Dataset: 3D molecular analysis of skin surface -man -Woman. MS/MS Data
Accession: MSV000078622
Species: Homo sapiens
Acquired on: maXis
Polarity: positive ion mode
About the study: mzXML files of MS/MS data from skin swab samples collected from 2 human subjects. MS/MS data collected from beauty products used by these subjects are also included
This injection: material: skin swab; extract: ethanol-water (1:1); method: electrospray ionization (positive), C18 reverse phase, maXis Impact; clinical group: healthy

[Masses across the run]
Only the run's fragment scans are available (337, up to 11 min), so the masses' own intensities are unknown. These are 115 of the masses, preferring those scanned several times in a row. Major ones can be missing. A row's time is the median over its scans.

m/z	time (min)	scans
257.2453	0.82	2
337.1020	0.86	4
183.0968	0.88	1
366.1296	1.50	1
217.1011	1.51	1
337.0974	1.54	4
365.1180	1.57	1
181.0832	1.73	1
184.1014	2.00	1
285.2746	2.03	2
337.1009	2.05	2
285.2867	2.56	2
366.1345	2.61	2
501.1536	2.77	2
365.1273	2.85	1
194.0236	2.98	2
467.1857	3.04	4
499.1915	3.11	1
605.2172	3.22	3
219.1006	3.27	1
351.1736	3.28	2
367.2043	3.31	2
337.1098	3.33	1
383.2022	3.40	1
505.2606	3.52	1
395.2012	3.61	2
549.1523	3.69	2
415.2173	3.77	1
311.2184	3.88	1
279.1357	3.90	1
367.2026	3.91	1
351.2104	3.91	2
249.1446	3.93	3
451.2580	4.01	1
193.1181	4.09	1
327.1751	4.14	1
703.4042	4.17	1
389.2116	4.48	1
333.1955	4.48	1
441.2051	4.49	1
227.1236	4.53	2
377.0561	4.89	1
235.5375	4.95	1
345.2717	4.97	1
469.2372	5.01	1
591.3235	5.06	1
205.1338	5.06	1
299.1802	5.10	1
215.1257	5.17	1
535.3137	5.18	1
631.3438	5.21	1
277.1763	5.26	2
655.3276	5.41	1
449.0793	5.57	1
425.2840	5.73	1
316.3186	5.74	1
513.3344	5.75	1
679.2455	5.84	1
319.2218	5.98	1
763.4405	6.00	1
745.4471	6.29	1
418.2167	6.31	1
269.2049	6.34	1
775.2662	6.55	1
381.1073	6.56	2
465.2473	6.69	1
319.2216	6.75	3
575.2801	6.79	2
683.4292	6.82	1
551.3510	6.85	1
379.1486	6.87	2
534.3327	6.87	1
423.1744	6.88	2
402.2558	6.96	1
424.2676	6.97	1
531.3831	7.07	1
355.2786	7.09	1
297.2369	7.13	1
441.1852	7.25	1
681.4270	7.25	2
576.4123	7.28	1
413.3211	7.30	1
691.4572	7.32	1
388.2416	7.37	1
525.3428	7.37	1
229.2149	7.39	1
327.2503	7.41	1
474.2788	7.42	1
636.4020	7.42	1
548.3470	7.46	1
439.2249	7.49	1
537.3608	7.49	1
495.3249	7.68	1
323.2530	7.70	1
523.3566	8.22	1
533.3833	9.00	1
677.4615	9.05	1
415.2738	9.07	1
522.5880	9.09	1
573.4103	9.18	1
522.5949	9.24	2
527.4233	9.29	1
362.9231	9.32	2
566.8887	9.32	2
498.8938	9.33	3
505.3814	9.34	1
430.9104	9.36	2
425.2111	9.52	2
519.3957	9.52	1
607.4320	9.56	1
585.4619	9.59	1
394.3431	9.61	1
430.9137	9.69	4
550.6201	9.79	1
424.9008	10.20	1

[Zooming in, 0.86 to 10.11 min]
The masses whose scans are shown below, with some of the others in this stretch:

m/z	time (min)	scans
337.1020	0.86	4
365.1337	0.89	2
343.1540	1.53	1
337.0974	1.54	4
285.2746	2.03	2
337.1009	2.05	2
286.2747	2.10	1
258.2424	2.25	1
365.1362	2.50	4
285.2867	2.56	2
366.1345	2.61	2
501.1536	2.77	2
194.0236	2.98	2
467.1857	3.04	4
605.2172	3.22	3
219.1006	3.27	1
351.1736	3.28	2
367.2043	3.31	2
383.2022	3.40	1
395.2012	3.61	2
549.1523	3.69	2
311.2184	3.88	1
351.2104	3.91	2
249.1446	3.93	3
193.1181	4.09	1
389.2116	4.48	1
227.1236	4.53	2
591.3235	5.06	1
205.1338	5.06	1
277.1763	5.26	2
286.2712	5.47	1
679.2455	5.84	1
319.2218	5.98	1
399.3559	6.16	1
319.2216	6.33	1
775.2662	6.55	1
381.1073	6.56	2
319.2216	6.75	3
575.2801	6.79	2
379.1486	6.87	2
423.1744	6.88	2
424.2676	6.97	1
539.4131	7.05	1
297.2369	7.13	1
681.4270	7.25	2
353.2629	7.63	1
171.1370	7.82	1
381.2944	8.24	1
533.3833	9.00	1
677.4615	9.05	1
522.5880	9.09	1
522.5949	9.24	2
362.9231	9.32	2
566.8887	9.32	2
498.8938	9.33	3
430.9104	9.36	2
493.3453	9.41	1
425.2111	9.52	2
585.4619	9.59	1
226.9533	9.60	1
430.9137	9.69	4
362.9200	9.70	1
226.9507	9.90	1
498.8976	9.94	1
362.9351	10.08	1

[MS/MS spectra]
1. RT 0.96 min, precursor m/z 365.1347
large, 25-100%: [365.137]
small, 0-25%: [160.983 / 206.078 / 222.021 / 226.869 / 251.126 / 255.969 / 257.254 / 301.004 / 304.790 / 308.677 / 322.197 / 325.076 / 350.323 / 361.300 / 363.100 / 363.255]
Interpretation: Best ion formula, uncertain: C20H22NaO5+. This ion alone may not settle the call.

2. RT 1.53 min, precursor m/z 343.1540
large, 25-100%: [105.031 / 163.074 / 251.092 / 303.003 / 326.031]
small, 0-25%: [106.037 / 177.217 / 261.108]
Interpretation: Tentatively Di(propylene glycol) dibenzoate, CC(COCC(C)OC(=O)c1ccccc1)OC(=O)c1ccccc1 (C20H22O5, [M+H]+). Much of the strong signal is not assigned to this ion.

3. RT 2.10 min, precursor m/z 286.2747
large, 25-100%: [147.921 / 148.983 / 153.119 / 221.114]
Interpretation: Best ion formula, uncertain: C17H36NO2+. Much of the strong signal is not assigned to this ion.

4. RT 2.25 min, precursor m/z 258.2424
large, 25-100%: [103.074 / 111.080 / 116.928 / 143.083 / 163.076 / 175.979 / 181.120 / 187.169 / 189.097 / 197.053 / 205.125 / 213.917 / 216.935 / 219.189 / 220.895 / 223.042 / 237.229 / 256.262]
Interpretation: Best ion formula, uncertain: C15H32NO2+. Much of the strong signal is not assigned to this ion.

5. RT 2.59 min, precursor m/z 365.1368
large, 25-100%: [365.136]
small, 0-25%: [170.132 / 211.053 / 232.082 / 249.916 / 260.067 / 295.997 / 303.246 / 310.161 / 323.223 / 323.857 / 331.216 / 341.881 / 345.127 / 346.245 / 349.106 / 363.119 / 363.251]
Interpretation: Best ion formula, uncertain: C20H22NaO5+. This ion alone may not settle the call.

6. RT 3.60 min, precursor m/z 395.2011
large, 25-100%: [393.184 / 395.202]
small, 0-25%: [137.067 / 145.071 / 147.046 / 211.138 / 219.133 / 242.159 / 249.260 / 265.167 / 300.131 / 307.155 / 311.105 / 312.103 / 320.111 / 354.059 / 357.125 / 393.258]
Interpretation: Best ion formula, uncertain: C19H32NaO7+. This ion alone may not settle the call. Much of the strong signal is not assigned to this ion.

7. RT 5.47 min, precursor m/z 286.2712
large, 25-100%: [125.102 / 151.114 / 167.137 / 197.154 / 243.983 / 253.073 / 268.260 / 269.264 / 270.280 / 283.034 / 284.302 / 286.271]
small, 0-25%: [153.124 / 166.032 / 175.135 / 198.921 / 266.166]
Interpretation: Ion formula C17H36NO2+; adduct and structure open. A better scan would help confirm this. Much of the strong signal is not assigned to this ion.

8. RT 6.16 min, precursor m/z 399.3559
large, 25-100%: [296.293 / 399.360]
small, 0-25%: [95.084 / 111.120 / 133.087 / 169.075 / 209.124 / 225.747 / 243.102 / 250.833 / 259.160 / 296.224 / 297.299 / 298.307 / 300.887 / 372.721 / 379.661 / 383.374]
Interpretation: Best ion formula, uncertain: C23H47N2O3+.

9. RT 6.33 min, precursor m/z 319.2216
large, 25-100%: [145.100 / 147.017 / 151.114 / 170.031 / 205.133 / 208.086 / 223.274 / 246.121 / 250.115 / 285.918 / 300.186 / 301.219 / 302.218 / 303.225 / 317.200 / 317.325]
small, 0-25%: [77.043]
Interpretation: Best ion formula, uncertain: C18H32NaO3+. This ion alone may not settle the call. Much of the strong signal is not assigned to this ion.

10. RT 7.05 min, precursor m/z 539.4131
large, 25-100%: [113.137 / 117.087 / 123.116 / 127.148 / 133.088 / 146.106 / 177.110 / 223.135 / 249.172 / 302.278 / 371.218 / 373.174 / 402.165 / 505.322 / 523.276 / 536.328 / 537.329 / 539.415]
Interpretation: Best ion formula, uncertain: C28H59O9+. Much of the strong signal is not assigned to this ion.

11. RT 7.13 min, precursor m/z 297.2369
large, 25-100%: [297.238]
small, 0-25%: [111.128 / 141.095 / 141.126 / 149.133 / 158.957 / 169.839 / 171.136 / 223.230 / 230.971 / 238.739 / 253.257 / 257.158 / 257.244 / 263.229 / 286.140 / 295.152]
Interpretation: Best ion formula, uncertain: C16H34NaO3+. This ion alone may not settle the call.

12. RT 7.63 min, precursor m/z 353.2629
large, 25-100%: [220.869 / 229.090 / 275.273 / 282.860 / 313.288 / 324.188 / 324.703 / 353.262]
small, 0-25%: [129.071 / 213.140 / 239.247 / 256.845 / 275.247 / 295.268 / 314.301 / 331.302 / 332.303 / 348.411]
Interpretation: Best ion formula, uncertain: C19H38NaO4+. This ion alone may not settle the call. Much of the strong signal is not assigned to this ion.

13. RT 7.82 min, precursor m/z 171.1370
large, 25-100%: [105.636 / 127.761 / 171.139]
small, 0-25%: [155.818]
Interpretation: Best ion formula, uncertain: C10H19O2+. May be an in-source fragment.

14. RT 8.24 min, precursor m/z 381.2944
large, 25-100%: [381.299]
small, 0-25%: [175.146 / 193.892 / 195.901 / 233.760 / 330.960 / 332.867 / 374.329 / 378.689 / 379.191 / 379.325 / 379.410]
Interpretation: Best ion formula, uncertain: C21H42NaO4+. This ion alone may not settle the call.

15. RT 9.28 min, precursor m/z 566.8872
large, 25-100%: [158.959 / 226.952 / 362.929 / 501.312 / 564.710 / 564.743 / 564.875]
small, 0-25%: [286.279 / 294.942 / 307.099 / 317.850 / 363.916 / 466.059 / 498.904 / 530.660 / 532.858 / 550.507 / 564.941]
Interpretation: Reads as salt cluster ion. Estimated probability 0.65.

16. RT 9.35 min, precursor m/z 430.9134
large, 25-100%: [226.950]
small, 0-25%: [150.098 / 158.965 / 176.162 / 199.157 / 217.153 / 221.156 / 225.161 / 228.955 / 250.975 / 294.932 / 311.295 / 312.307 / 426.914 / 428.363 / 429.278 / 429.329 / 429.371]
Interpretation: Reads as salt cluster ion. A better scan would help confirm this. Estimated probability 0.70.

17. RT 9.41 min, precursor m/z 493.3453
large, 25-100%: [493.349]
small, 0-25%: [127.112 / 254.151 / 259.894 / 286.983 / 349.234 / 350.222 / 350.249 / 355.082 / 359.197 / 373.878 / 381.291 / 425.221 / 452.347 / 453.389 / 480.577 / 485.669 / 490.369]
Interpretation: Best ion formula, uncertain: C27H50NaO6+. This ion alone may not settle the call.

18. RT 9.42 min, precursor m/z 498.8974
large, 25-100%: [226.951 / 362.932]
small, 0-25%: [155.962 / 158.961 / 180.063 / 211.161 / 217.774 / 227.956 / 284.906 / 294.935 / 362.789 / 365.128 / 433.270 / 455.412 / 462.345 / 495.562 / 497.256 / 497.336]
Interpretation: Reads as salt cluster ion. Estimated probability 0.65.

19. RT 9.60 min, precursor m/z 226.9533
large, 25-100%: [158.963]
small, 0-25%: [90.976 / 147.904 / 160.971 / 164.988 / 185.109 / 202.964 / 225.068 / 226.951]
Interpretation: Reads as salt cluster ion. Estimated probability 0.65.

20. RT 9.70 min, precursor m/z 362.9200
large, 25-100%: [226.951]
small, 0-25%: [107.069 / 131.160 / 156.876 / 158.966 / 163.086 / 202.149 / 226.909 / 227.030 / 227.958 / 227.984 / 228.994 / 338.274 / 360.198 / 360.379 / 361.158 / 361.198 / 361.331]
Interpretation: Reads as inorganic or metal-containing ion. A better scan would help confirm this. Estimated probability 0.78.

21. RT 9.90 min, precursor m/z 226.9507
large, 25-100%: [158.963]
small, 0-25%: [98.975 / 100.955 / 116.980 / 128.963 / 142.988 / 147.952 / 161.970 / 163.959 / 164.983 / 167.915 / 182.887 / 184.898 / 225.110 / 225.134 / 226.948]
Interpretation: Reads as salt cluster ion. Estimated probability 0.65.

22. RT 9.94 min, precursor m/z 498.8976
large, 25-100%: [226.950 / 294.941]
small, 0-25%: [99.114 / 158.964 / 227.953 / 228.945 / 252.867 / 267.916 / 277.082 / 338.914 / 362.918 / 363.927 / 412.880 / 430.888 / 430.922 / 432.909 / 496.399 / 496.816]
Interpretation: Reads as salt cluster ion. Estimated probability 0.65.

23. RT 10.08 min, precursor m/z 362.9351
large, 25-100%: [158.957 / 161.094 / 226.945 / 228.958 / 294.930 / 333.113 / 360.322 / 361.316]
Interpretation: Reads as inorganic or metal-containing ion. A better scan would help confirm this. Estimated probability 0.54.

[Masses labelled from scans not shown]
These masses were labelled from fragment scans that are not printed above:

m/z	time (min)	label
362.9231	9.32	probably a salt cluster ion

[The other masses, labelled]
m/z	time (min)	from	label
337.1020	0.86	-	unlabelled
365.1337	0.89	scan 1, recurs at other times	tentatively C20H22NaO5+ (perhaps background, or a peak's tail)
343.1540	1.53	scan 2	tentatively Di(propylene glycol) dibenzoate, C20H22O5 [M+H]+ (the spectrum may be mixed), usually a lab contaminant
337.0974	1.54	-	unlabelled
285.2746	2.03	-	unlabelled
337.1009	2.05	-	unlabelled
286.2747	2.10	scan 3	tentatively C17H36NO2+ (the spectrum may be mixed)
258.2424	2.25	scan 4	tentatively C15H32NO2+ (the spectrum may be mixed)
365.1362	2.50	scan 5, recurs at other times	tentatively C20H22NaO5+ (perhaps background, or a peak's tail)
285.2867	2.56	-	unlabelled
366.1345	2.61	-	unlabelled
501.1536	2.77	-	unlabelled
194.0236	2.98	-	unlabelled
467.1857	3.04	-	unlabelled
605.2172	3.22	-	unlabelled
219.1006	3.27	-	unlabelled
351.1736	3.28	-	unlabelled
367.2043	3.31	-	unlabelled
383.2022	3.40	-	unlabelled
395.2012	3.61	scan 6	tentatively C19H32NaO7+ (the spectrum may be mixed)
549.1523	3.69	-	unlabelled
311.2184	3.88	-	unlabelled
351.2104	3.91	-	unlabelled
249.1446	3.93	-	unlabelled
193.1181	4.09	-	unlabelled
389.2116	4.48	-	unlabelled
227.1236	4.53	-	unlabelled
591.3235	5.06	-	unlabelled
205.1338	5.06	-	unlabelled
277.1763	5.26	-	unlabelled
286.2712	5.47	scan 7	probably C17H36NO2+ (the spectrum may be mixed)
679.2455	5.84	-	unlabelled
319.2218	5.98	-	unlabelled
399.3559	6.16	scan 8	tentatively C23H47N2O3+
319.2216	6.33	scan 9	tentatively C18H32NaO3+ (the spectrum may be mixed)
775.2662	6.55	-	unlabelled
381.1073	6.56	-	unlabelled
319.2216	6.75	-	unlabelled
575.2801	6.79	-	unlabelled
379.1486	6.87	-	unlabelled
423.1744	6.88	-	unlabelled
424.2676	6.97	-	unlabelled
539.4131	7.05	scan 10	tentatively C28H59O9+ (the spectrum may be mixed)
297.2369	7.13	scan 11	tentatively C16H34NaO3+
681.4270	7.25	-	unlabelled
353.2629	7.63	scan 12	tentatively C19H38NaO4+ (the spectrum may be mixed)
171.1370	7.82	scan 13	tentatively C10H19O2+
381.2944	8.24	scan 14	tentatively C21H42NaO4+
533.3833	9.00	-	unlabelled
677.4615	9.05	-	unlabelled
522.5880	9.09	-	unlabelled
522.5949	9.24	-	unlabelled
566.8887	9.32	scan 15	probably a salt cluster ion
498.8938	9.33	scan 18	probably a salt cluster ion
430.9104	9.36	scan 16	probably a salt cluster ion
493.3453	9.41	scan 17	tentatively C27H50NaO6+
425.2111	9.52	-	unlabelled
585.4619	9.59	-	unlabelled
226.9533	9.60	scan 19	probably a salt cluster ion
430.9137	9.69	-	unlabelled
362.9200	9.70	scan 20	probably an inorganic or metal-containing ion
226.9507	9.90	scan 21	probably a salt cluster ion
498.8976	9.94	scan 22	probably a salt cluster ion
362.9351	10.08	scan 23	probably an inorganic or metal-containing ion